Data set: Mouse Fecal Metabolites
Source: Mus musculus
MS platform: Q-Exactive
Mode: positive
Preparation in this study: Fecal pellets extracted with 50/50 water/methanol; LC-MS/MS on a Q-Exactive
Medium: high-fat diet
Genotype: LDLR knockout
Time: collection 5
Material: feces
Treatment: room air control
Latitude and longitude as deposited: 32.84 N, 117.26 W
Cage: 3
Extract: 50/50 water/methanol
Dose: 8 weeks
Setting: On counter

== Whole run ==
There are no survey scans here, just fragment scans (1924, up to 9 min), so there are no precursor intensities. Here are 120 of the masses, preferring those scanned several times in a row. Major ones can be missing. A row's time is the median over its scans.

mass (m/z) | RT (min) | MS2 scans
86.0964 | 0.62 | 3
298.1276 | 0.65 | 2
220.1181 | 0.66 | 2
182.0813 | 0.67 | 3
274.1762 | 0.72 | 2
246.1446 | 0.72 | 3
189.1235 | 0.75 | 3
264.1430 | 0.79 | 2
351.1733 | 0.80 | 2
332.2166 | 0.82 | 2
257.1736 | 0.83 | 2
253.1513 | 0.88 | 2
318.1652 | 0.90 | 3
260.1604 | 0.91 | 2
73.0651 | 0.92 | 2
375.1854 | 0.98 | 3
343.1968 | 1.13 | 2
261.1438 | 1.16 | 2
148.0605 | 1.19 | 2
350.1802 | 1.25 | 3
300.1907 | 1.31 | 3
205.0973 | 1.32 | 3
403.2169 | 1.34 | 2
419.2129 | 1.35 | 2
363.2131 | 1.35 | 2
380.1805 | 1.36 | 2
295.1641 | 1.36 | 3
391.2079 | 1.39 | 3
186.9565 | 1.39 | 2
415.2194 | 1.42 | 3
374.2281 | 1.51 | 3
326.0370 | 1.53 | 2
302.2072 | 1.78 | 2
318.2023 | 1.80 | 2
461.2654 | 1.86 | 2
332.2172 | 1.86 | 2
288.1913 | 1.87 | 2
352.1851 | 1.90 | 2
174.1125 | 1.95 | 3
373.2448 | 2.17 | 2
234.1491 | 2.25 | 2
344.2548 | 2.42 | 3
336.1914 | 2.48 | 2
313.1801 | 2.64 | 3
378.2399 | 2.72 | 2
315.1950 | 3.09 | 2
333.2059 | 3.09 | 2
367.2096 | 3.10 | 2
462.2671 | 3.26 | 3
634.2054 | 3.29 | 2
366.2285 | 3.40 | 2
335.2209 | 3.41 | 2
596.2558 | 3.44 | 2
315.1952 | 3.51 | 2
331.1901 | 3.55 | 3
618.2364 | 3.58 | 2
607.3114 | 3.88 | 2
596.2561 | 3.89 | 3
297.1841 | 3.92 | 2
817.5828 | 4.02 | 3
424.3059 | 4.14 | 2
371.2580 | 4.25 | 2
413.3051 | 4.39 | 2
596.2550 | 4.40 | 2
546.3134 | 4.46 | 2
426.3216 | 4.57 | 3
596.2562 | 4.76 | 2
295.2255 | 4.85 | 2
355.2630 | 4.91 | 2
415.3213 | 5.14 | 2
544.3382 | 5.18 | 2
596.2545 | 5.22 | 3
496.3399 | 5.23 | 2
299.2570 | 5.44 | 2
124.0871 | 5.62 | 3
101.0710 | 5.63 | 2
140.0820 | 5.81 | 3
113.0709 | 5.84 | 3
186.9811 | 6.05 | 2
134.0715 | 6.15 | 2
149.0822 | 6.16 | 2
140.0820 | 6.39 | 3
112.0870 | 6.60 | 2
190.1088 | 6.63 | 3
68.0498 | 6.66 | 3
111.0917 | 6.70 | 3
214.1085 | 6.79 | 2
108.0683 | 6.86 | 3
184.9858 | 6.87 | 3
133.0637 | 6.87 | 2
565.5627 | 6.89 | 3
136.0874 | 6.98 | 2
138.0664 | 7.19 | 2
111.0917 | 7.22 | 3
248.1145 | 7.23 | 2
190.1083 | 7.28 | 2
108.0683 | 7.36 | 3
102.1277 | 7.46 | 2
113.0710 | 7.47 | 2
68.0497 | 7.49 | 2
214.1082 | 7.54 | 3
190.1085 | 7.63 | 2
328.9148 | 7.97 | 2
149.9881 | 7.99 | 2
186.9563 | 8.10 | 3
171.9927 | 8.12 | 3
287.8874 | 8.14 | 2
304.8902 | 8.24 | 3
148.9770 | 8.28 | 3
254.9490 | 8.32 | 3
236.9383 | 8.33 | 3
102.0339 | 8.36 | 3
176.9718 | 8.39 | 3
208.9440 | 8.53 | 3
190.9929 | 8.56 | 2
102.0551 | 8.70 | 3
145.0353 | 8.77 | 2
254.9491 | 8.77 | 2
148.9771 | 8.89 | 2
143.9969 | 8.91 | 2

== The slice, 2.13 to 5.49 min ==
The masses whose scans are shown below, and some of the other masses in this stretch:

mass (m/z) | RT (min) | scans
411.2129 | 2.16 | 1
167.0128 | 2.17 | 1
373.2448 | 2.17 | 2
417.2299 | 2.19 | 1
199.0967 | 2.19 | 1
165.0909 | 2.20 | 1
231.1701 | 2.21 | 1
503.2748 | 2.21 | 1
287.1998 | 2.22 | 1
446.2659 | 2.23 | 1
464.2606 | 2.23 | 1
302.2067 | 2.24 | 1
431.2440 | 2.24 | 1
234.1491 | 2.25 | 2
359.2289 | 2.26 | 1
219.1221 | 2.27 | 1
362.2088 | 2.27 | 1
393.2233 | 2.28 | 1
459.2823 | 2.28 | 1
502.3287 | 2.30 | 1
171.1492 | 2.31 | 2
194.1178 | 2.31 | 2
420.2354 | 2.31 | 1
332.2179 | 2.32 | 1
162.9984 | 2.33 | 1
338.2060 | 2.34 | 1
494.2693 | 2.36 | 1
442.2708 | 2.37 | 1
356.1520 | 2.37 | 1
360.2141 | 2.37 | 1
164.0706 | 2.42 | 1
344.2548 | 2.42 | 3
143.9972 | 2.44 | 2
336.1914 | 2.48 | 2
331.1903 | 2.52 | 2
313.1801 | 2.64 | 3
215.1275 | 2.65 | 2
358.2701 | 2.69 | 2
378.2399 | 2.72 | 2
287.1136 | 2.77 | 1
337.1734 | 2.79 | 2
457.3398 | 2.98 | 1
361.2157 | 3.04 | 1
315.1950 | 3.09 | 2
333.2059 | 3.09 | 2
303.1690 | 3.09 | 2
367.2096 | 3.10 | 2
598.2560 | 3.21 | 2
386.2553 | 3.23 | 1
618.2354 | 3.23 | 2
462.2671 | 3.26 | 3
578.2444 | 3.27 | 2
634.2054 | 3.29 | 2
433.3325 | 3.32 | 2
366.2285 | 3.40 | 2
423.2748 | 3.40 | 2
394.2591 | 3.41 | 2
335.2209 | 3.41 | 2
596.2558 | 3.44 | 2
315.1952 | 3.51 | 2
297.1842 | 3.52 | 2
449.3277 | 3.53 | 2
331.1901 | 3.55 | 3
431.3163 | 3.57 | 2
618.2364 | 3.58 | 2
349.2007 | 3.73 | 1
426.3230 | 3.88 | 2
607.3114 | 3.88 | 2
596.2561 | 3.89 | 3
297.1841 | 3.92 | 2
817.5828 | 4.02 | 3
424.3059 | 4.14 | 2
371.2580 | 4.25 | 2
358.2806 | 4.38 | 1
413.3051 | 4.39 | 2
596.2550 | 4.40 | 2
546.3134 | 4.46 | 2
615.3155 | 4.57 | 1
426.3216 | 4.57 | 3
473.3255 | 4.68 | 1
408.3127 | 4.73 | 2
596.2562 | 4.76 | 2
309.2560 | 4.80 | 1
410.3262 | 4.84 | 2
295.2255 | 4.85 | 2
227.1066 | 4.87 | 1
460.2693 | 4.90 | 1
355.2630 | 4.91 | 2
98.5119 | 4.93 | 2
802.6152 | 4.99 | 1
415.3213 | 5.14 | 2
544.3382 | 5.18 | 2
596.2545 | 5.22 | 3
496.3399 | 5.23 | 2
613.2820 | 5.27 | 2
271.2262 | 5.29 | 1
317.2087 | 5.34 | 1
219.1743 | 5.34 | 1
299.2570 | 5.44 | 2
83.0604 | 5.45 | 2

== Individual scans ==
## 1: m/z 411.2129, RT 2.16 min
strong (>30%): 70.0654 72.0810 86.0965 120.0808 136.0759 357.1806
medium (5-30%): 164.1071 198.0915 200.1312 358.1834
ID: Ion C20H31N2O7+, likely [M+H]+ of C20H30N2O7; structure open. This scan alone may not settle the call.
Annotated peaks: 357.1806: C20H25N2O4+ (3 H2O lost); 200.1312: C13H16N2+•; 198.0915: C13H12NO+; 164.1071: C10H14NO+; 136.0759: C8H10NO+; 120.0808: C8H10N+; 86.0965: C5H12N+; 72.0810: C4H10N+; 70.0654: C4H8N+

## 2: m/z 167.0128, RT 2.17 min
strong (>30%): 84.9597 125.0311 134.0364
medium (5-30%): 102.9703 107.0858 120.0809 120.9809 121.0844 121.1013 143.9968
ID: Likely calcium adduct ion: CaC5H7N2O2+. This scan alone may not settle the call.

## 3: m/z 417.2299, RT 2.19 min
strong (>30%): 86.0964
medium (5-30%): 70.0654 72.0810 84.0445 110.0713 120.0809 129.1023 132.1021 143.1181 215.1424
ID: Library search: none. No confident formula. Small ions: 120.0809 C8H10N+, 86.0964 C5H12N+, 84.0445 C4H6NO+, 72.0810 C4H10N+, 70.0654 C4H8N+.

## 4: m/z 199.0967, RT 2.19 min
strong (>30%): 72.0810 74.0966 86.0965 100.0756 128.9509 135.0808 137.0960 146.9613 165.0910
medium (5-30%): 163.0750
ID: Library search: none. No confident formula. Losses from the precursor: 2 H2O to 163.0750, CH2O2 + H2O to 135.0808. Small ions: 135.0808 C9H11O+.

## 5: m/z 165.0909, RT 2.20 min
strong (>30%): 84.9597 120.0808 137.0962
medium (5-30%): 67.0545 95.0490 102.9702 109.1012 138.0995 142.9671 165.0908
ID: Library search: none. No confident formula. Losses from the precursor: CO to 137.0962. Small ions: 120.0808 C8H10N+, 109.1012 C8H13+, 67.0545 C5H7+.

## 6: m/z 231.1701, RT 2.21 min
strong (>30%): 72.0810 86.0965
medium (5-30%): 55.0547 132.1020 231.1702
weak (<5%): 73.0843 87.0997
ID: Ion C11H23N2O3+, likely [M+H]+ of C11H22N2O3; structure open. Class: Carboxylic acids and derivatives.
Structure candidates for C11H22N2O3 [M+H]+, most likely first: Valylleucine, CC(C)CC(NC(=O)C(N)C(C)C)C(=O)O, p=0.13; ValylIsoleucine, CCC(C)C(NC(=O)C(N)C(C)C)C(=O)O, p=0.09; other, p=0.78
Annotated peaks: 231.1702: C11H23N2O3+ (precursor); 132.1020: C6H14NO2+ (C5H9NO lost); 86.0965: C5H12N+; 72.0810: C4H10N+; 55.0547: C4H7+

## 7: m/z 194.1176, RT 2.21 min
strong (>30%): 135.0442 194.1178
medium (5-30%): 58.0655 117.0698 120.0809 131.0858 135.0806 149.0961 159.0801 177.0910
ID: Ion C11H16NO2+, likely [M+H]+ of C11H15NO2; structure open.
Annotated peaks: 194.1178: C11H16NO2+ (precursor); 177.0910: C11H13O2+ (NH3 lost); 159.0801: C11H11O+ (H2O + NH3 lost); 149.0961: C10H13O+ (CH3NO lost); 135.0806: C9H11O+ (C2H5NO lost); 135.0442: C8H7O2+ (C3H9N lost); 131.0858: C10H11+ (CH5NO2 lost); 120.0809: C8H10N+ (C3H6O2 lost); 117.0698: C9H9+ (C2H7NO2 lost); 58.0655: C3H8N+

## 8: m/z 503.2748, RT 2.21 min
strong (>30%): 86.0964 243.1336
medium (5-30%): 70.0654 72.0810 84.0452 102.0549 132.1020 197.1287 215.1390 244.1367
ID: Tentative composition C22H39N4O9+.
Structure candidates for C22H38N4O9 [M+H]+, most likely first: CC(C)CC(N)C(=O)NC(CCC(=O)O)C(=O)NC(CCC(=O)O)C(=O)NC(CC(C)C)C(=O)O, p=0.07; CCC(C)C(NC(=O)C(CCC(=O)O)NC(=O)C(CCC(=O)O)NC(=O)C(N)CC(C)C)C(=O)O (in silico), p=0.03; other, p=0.90
Annotated peaks: 243.1336: C11H19N2O4+; 215.1390: C10H19N2O3+; 197.1287: C10H17N2O2+; 132.1020: C6H14NO2+; 102.0549: C4H8NO2+; 86.0964: C5H12N+; 84.0452: C4H6NO+; 72.0810: C4H10N+; 70.0654: C4H8N+

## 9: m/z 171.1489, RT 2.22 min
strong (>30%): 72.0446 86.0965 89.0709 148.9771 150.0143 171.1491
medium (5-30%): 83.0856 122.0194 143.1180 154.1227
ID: [M+H]+ of C9H18N2O; best candidate, uncertain: 3-Cyclohexyl-1,1-dimethylurea, CN(C)C(=O)NC1CCCCC1.
Structure candidates for C9H18N2O [M+H]+, most likely first: 3-Cyclohexyl-1,1-dimethylurea, CN(C)C(=O)NC1CCCCC1, p=0.60; other, p=0.40
Annotated peaks: 171.1491: C9H19N2O+ (precursor); 154.1227: C9H16NO+ (NH3 lost); 143.1180: C7H15N2O+ (C2H4 lost); 89.0709: C3H9N2O+ (C6H10 lost); 86.0965: C5H12N+ (C4H7NO lost); 83.0856: C6H11+ (C3H8N2O lost); 72.0446: C3H6NO+ (C6H13N lost)

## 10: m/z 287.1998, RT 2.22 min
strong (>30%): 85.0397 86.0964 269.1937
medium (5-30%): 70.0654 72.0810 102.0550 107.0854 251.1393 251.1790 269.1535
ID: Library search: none. No confident formula. Losses from the precursor: 2 H2O to 251.1790. Small ions: 107.0854 C8H11+, 86.0964 C5H12N+, 85.0397 C3H5N2O+, 72.0810 C4H10N+, 70.0654 C4H8N+.

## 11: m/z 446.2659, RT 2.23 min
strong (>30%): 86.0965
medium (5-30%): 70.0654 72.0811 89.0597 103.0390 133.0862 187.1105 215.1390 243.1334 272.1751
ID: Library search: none. No confident formula. Small ions: 103.0390 C4H7O3+, 89.0597 C4H9O2+, 86.0965 C5H12N+, 72.0811 C4H10N+, 70.0654 C4H8N+.

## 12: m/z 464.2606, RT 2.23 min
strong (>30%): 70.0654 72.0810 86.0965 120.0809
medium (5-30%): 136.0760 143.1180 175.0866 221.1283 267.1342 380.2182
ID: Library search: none. No confident formula. Small ions: 120.0809 C8H10N+, 86.0965 C5H12N+, 72.0810 C4H10N+, 70.0654 C4H8N+.

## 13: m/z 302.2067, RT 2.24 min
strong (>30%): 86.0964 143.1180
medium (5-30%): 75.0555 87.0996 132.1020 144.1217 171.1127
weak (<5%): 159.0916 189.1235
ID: Ion C14H28N3O4+, likely [M+H]+ of C14H27N3O4; structure open.
Structure candidates for C14H27N3O4 [M+H]+, most likely first: Gly-Ile-Ile, CCC(C)C(NC(=O)C(NC(=O)CN)C(C)CC)C(=O)O, p=0.17; Gly-Leu-Ile, CCC(C)C(NC(=O)C(CC(C)C)NC(=O)CN)C(=O)O, p=0.05; Gly-Ile-Leu, CCC(C)C(NC(=O)CN)C(=O)NC(CC(C)C)C(=O)O, p=0.04; other, p=0.74
Annotated peaks: 189.1235: C8H17N2O3+; 171.1127: C8H15N2O2+; 143.1180: C7H15N2O+; 132.1020: C6H14NO2+; 86.0964: C5H12N+; 75.0555: C2H7N2O+

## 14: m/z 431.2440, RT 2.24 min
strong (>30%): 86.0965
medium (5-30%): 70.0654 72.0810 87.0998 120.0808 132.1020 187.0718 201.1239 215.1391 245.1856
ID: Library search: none. No confident formula. Small ions: 120.0808 C8H10N+, 86.0965 C5H12N+, 72.0810 C4H10N+, 70.0654 C4H8N+.

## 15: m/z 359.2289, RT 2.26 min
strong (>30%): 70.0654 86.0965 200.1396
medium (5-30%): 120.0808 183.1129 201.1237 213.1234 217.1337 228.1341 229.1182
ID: [M+H]+ of C16H30N4O5; a weak lead is Asn-Leu-Ile, CCC(C)C(NC(=O)C(CC(C)C)NC(=O)C(N)CC(N)=O)C(=O)O or something close to it. Class: Polypeptides.
Annotated peaks: 229.1182: C10H17N2O4+; 228.1341: C10H18N3O3+; 217.1337: C13H17N2O+; 213.1234: C10H17N2O3+; 201.1237: C9H17N2O3+; 200.1396: C9H18N3O2+; 183.1129: C9H15N2O2+; 120.0808: C8H10N+; 86.0965: C5H12N+; 70.0654: C4H8N+

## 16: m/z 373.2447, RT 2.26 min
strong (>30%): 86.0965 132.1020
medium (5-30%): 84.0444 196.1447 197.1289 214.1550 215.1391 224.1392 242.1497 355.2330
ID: [M+H]+ of C17H32N4O5; a weak lead is Gln-Leu-Ile, CCC(C)C(NC(=O)C(CC(C)C)NC(=O)C(N)CCC(N)=O)C(=O)O or something close to it. Class: Carboxylic acids and derivatives.
Annotated peaks: 355.2330: C17H31N4O4+ (H2O lost); 242.1497: C11H20N3O3+; 224.1392: C11H18N3O2+; 215.1391: C10H19N2O3+; 214.1550: C10H20N3O2+; 197.1289: C10H17N2O2+; 196.1447: C10H18N3O+; 132.1020: C6H14NO2+; 86.0965: C5H12N+; 84.0444: C4H6NO+

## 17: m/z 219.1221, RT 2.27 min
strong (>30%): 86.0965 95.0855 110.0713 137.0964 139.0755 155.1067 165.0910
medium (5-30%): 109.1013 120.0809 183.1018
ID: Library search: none. No confident formula. Losses from the precursor: 2 H2O to 183.1018, 3 H2O to 165.0910, CH2O2 + H2O to 155.1067. Small ions: 120.0809 C8H10N+, 109.1013 C8H13+, 95.0855 C7H11+, 86.0965 C5H12N+.

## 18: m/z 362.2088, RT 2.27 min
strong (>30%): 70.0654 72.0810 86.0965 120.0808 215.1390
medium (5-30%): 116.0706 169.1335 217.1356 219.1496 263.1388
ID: Ion C19H28N3O4+, likely [M+H]+ of C19H27N3O4; structure open.
Structure candidates for C19H27N3O4 [M+H]+, most likely first: Pro-Phe-Val, CC(C)C(NC(=O)C(Cc1ccccc1)NC(=O)C1CCCN1)C(=O)O, p=0.09; Phe-Pro-Val, CC(C)C(NC(=O)C1CCCN1C(=O)C(N)Cc1ccccc1)C(=O)O, p=0.03; other, p=0.88
Annotated peaks: 263.1388: C14H19N2O3+ (C5H9NO lost); 219.1496: C13H19N2O+; 215.1390: C10H19N2O3+; 169.1335: C9H17N2O+; 120.0808: C8H10N+; 116.0706: C5H10NO2+; 86.0965: C5H12N+; 72.0810: C4H10N+; 70.0654: C4H8N+

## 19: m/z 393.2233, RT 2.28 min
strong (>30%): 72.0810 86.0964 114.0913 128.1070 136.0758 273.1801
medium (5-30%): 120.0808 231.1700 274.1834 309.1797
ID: Ion C17H33N2O8+, likely [M+H]+ of C17H32N2O8; structure open. Class: Carboxylic acids and derivatives.
Annotated peaks: 309.1797: C16H25N2O4+; 273.1801: C13H25N2O4+; 231.1700: C11H23N2O3+; 136.0758: C8H10NO+; 128.1070: C7H14NO+; 120.0808: C8H10N+; 114.0913: C6H12NO+; 86.0964: C5H12N+; 72.0810: C4H10N+

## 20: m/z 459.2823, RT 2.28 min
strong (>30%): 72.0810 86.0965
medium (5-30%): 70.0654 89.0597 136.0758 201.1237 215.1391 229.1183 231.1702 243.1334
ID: Tentative composition C21H39N4O7+.
Annotated peaks: 243.1334: C11H19N2O4+; 231.1702: C11H23N2O3+; 229.1183: C10H17N2O4+; 215.1391: C10H19N2O3+; 201.1237: C9H17N2O3+; 136.0758: C8H10NO+; 89.0597: C4H9O2+; 86.0965: C5H12N+; 72.0810: C4H10N+; 70.0654: C4H8N+

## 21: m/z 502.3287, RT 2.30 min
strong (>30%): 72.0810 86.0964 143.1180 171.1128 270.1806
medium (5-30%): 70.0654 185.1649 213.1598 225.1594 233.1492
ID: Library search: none. No confident formula. Small ions: 86.0964 C5H12N+, 72.0810 C4H10N+, 70.0654 C4H8N+.

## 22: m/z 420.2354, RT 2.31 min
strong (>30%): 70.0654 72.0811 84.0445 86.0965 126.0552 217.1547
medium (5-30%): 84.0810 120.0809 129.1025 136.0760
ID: Tentative composition C18H34N3O8+.
Annotated peaks: 217.1547: C10H21N2O3+; 136.0760: C8H10NO+; 129.1025: C6H13N2O+; 126.0552: C6H8NO2+; 120.0809: C8H10N+; 86.0965: C5H12N+; 84.0810: C5H10N+; 84.0445: C4H6NO+; 72.0811: C4H10N+; 70.0654: C4H8N+

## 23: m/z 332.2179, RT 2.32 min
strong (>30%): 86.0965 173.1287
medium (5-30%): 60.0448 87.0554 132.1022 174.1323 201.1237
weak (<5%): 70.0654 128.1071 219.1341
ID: Ion C15H30N3O5+, likely [M+H]+ of C15H29N3O5; structure open. Class: Carboxylic acids and derivatives.
Structure candidates for C15H29N3O5 [M+H]+, most likely first: Ser-Ile-Ile, CCC(C)C(NC(=O)C(NC(=O)C(N)CO)C(C)CC)C(=O)O, p=0.16; Ser-Ile-Leu, CCC(C)C(NC(=O)C(N)CO)C(=O)NC(CC(C)C)C(=O)O, p=0.10; Ser-Leu-Leu, CC(C)CC(NC(=O)C(CC(C)C)NC(=O)C(N)CO)C(=O)O, p=0.04; Ser-Leu-Ile, CCC(C)C(NC(=O)C(CC(C)C)NC(=O)C(N)CO)C(=O)O, p=0.04; other, p=0.66
Annotated peaks: 201.1237: C9H17N2O3+; 173.1287: C8H17N2O2+; 132.1022: C6H14NO2+; 128.1071: C7H14NO+; 87.0554: C3H7N2O+; 86.0965: C5H12N+; 70.0654: C4H8N+; 60.0448: C2H6NO+

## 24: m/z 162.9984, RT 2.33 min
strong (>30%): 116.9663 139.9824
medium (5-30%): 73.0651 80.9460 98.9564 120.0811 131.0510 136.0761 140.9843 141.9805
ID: Likely inorganic or metal-containing ion.

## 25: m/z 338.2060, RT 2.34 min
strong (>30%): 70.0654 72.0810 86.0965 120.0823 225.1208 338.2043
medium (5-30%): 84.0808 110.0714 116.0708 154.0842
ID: Ion C15H29N3NaO4+, likely [M+Na]+ of C15H29N3O4; structure open. This scan alone may not settle the call.
Annotated peaks: 338.2043: C15H29N3NaO4+ (precursor); 225.1208: C9H18N2NaO3+; 154.0842: C6H13NNaO2+; 116.0708: C5H10NO2+; 110.0714: C5H8N3+; 86.0965: C5H12N+; 84.0808: C5H10N+; 72.0810: C4H10N+; 70.0654: C4H8N+

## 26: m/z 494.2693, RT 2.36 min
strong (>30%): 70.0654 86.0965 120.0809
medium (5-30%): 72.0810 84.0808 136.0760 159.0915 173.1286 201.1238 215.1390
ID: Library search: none. No confident formula. Small ions: 159.0915 C10H11N2+, 120.0809 C8H10N+, 86.0965 C5H12N+, 84.0808 C5H10N+, 72.0810 C4H10N+, 70.0654 C4H8N+.

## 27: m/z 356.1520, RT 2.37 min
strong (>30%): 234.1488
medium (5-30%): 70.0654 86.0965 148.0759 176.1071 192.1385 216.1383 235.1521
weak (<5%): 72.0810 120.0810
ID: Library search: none. No confident formula. Small ions: 86.0965 C5H12N+, 70.0654 C4H8N+.

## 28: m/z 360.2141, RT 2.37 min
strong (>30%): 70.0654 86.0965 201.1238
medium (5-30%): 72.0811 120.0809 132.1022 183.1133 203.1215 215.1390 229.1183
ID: [M+H]+ of C16H29N3O6; a weak lead is Leu-Asp-Ile, CCC(C)C(NC(=O)C(CC(=O)O)NC(=O)C(N)CC(C)C)C(=O)O or something close to it.
Annotated peaks: 229.1183: C10H17N2O4+; 215.1390: C10H19N2O3+; 201.1238: C9H17N2O3+; 183.1133: C9H15N2O2+; 132.1022: C6H14NO2+; 120.0809: C8H10N+; 86.0965: C5H12N+; 72.0811: C4H10N+; 70.0654: C4H8N+

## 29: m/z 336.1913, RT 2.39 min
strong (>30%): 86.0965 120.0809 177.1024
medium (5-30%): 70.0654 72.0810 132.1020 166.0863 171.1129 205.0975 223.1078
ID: [M+H]+ of C17H25N3O4; a weak lead is Ile-Gly-Phe, CCC(C)C(N)C(=O)NCC(=O)NC(Cc1ccccc1)C(=O)O or something close to it. Class: Polypeptides.
Annotated peaks: 223.1078: C11H15N2O3+; 205.0975: C11H13N2O2+; 177.1024: C10H13N2O+; 171.1129: C8H15N2O2+; 166.0863: C9H12NO2+; 132.1020: C6H14NO2+; 120.0809: C8H10N+; 86.0965: C5H12N+; 72.0810: C4H10N+; 70.0654: C4H8N+

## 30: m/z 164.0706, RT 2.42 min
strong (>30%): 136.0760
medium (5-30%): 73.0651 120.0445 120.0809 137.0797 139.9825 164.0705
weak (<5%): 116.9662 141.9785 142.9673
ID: [M+H-H2O]+ of C9H11NO3; a weak lead is Tyrosine, NC(Cc1ccc(O)cc1)C(=O)O or something close to it.
Structure candidates for C9H11NO3 [M+H-H2O]+, most likely first: Tyrosine, NC(Cc1ccc(O)cc1)C(=O)O, p=0.07; 3-Hydroxyphenylalanine, NC(Cc1cccc(O)c1)C(=O)O, p=0.03; other, p=0.90
Annotated peaks: 164.0705: C9H10NO2+ (precursor); 136.0760: C8H10NO+ (CO lost); 120.0809: C8H10N+ (CO2 lost); 120.0445: C7H6NO+ (C2H4O lost)

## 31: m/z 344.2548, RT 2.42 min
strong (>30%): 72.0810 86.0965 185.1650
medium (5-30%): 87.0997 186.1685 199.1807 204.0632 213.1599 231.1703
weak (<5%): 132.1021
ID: Ion C17H34N3O4+, likely [M+H]+ of C17H33N3O4; structure open. Class: Polypeptides.
Structure candidates for C17H33N3O4 [M+H]+, most likely first: Val-Ile-Ile, CCC(C)C(NC(=O)C(NC(=O)C(N)C(C)C)C(C)CC)C(=O)O, p=0.06; Val-Ile-Leu, CCC(C)C(NC(=O)C(N)C(C)C)C(=O)NC(CC(C)C)C(=O)O, p=0.04; Val-Leu-Ile, CCC(C)C(NC(=O)C(CC(C)C)NC(=O)C(N)C(C)C)C(=O)O, p=0.03; other, p=0.87
Annotated peaks: 231.1703: C11H23N2O3+; 213.1599: C11H21N2O2+; 199.1807: C11H23N2O+; 185.1650: C10H21N2O+; 132.1021: C6H14NO2+; 86.0965: C5H12N+; 72.0810: C4H10N+

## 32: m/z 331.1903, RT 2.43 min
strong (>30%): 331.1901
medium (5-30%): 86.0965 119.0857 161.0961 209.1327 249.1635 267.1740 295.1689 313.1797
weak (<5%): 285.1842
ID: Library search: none. No confident formula. Losses from the precursor: H2O to 313.1797, 2 H2O to 295.1689, CH2O2 to 285.1842, CH2O2 + H2O to 267.1740. Small ions: 119.0857 C9H11+, 86.0965 C5H12N+.

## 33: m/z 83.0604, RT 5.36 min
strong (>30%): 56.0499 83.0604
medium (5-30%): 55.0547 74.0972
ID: Ion C4H7N2+, likely [M+H]+ of C4H6N2; structure open.
Structure candidates for C4H6N2 [M+H]+, most likely first: Fomepizole, Cc1cn[nH]c1, p=0.29; 4-methylimidazole, Cc1cnc[nH]1, p=0.08; 1-Methylimidazole, Cn1ccnc1, p=0.08; 2-Methylimidazole, Cc1ncc[nH]1, p=0.04; other, p=0.51
Annotated peaks: 83.0604: C4H7N2+ (precursor); 56.0499: C3H6N+ (HCN lost)

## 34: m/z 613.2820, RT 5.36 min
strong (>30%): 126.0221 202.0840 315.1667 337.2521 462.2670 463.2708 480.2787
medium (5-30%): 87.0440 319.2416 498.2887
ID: [M+NH4]+ of C26H45NO10S2; a weak lead is 3-Sulfocholyltaurine, CC(CCC(=O)NCCS(=O)(=O)O)C1CCC2C3C(O)CC4CC(OS(=O)(=O)O)CCC4(C)C3CC(O)C12C or something close to it. Class: Steroids and steroid derivatives.
Structure candidates for C26H45NO10S2 [M+NH4]+, most likely first: 3-Sulfocholyltaurine, CC(CCC(=O)NCCS(=O)(=O)O)C1CCC2C3C(O)CC4CC(OS(=O)(=O)O)CCC4(C)C3CC(O)C12C, p=0.15; CC(CCC(=O)NCCS(=O)(=O)O)C1CCC2C3C(OS(=O)(=O)O)CC4CC(O)CCC4(C)C3CC(O)C12C, p=0.04; other, p=0.81
Annotated peaks: 498.2887: C23H48NO6S2+; 462.2670: C22H40NO9+; 315.1667: C12H27O9+; 126.0221: C2H8NO3S+; 87.0440: C4H7O2+

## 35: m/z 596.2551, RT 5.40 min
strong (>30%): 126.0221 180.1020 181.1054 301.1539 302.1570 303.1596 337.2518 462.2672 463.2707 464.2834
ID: [M+H]+ of C26H45NO10S2; a weak lead is 3-Sulfocholyltaurine, CC(CCC(=O)NCCS(=O)(=O)O)C1CCC2C3C(O)CC4CC(OS(=O)(=O)O)CCC4(C)C3CC(O)C12C or something close to it. Class: Steroids and steroid derivatives.
Structure candidates for C26H45NO10S2 [M+H]+, most likely first: 3-Sulfocholyltaurine, CC(CCC(=O)NCCS(=O)(=O)O)C1CCC2C3C(O)CC4CC(OS(=O)(=O)O)CCC4(C)C3CC(O)C12C, p=0.21; CC(CCC(=O)NCCS(=O)(=O)O)C1CCC2C3C(OS(=O)(=O)O)CC4CC(O)CCC4(C)C3CC(O)C12C, p=0.08; other, p=0.71
Annotated peaks: 462.2672: C22H40NO9+; 337.2518: C24H33O+; 303.1596: C18H23O4+; 302.1570: C18H24NOS+; 181.1054: C11H17S+; 180.1020: C10H14NO2+; 126.0221: C2H8NO3S+

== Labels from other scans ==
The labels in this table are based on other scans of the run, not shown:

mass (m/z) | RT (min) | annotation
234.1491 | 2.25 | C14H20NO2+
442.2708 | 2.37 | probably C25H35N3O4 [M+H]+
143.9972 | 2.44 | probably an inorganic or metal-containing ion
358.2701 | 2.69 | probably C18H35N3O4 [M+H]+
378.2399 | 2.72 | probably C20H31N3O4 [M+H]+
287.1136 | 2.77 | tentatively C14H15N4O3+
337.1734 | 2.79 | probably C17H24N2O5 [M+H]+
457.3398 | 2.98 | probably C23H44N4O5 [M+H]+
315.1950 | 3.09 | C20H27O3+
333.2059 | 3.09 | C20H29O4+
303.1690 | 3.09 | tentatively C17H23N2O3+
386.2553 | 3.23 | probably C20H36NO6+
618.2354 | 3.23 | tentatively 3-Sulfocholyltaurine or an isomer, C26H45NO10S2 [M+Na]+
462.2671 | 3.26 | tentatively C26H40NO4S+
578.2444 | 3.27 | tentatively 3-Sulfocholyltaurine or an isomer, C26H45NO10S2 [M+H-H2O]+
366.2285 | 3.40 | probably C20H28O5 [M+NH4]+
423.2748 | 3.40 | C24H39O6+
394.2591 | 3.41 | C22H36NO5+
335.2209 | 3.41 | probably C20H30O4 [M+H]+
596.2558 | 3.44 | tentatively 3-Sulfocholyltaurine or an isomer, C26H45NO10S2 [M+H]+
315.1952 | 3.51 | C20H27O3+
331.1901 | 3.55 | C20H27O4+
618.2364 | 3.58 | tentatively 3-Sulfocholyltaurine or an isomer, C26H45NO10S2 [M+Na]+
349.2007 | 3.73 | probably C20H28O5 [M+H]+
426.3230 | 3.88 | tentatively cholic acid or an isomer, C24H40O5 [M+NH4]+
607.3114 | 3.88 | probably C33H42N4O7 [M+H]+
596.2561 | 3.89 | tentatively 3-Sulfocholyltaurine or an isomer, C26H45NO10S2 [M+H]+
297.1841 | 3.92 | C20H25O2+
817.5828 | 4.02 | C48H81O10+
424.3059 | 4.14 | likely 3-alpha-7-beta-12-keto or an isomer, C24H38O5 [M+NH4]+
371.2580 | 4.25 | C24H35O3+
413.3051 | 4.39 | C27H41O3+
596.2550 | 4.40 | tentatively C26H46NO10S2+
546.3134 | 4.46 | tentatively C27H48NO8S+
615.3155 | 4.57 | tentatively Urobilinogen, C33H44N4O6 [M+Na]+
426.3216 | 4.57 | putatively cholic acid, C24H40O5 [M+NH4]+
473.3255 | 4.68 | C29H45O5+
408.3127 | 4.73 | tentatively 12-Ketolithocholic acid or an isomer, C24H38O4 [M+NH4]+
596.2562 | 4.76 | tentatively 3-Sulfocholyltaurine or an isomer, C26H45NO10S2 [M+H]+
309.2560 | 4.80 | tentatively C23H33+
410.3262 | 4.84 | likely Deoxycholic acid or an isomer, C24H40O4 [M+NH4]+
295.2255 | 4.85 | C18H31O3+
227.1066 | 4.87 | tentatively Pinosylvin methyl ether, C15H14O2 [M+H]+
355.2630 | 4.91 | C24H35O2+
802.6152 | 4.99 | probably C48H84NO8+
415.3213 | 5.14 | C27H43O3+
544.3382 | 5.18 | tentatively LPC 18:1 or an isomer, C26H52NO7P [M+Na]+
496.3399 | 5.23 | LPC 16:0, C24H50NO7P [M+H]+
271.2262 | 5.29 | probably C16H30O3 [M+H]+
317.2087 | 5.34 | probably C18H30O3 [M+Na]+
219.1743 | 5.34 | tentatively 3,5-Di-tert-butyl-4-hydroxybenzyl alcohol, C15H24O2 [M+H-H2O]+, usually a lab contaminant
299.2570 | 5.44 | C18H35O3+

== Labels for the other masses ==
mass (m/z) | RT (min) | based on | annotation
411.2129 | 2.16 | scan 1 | probably C20H30N2O7 [M+H]+
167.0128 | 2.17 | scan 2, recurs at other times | probably a calcium adduct ion (perhaps background, or a peak's tail)
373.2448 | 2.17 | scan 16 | tentatively Gln-Leu-Ile or an isomer, C17H32N4O5 [M+H]+
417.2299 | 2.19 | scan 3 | unassigned
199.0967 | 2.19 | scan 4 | unassigned
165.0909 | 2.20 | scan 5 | unassigned
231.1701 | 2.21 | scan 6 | probably C11H22N2O3 [M+H]+
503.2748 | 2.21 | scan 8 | tentatively C22H39N4O9+
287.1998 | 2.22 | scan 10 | unassigned
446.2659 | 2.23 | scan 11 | unassigned
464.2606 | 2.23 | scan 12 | unassigned
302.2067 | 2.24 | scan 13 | probably C14H27N3O4 [M+H]+
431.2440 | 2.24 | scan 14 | unassigned
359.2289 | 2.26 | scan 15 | tentatively Asn-Leu-Ile or an isomer, C16H30N4O5 [M+H]+
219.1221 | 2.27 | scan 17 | unassigned
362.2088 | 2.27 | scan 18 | probably C19H27N3O4 [M+H]+
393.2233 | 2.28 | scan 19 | probably C17H32N2O8 [M+H]+
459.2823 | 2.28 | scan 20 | tentatively C21H39N4O7+
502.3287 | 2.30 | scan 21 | unassigned
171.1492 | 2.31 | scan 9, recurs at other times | tentatively 3-Cyclohexyl-1,1-dimethylurea, C9H18N2O [M+H]+ (perhaps background, or a peak's tail)
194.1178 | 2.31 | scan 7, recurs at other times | probably C11H15NO2 [M+H]+ (perhaps background, or a peak's tail)
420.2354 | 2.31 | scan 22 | tentatively C18H34N3O8+
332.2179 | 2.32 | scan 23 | probably C15H29N3O5 [M+H]+
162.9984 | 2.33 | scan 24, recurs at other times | probably an inorganic or metal-containing ion (perhaps background, or a peak's tail)
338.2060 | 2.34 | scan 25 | probably C15H29N3O4 [M+Na]+
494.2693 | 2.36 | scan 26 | unassigned
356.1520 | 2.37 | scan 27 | unassigned
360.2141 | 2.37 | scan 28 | tentatively Leu-Asp-Ile or an isomer, C16H29N3O6 [M+H]+
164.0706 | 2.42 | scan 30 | tentatively Tyrosine or an isomer, C9H11NO3 [M+H-H2O]+
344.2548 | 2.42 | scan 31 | probably C17H33N3O4 [M+H]+
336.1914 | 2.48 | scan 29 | tentatively Ile-Gly-Phe or an isomer, C17H25N3O4 [M+H]+
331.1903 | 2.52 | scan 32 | unassigned
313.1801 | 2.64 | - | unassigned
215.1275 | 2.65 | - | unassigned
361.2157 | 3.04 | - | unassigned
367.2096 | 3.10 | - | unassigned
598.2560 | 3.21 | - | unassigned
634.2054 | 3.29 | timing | probably [M+K]+ of the molecule that gives 618.2354 (tentatively 3-Sulfocholyltaurine or an isomer)
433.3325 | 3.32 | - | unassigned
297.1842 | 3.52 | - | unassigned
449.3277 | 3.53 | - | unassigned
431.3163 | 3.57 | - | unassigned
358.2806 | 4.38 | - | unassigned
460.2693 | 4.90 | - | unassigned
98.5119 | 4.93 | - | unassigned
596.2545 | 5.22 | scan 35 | tentatively 3-Sulfocholyltaurine or an isomer, C26H45NO10S2 [M+H]+
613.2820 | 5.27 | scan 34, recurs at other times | tentatively 3-Sulfocholyltaurine or an isomer, C26H45NO10S2 [M+NH4]+ (perhaps background, or a peak's tail)
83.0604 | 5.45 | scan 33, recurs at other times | probably C4H6N2 [M+H]+ (perhaps background, or a peak's tail)

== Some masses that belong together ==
- At 3.23 min, 2 masses probably come from one molecule, tentatively 3-Sulfocholyltaurine or an isomer (C26H45NO10S2): 618.2354 [M+Na]+ and 634.2054 [M+K]+.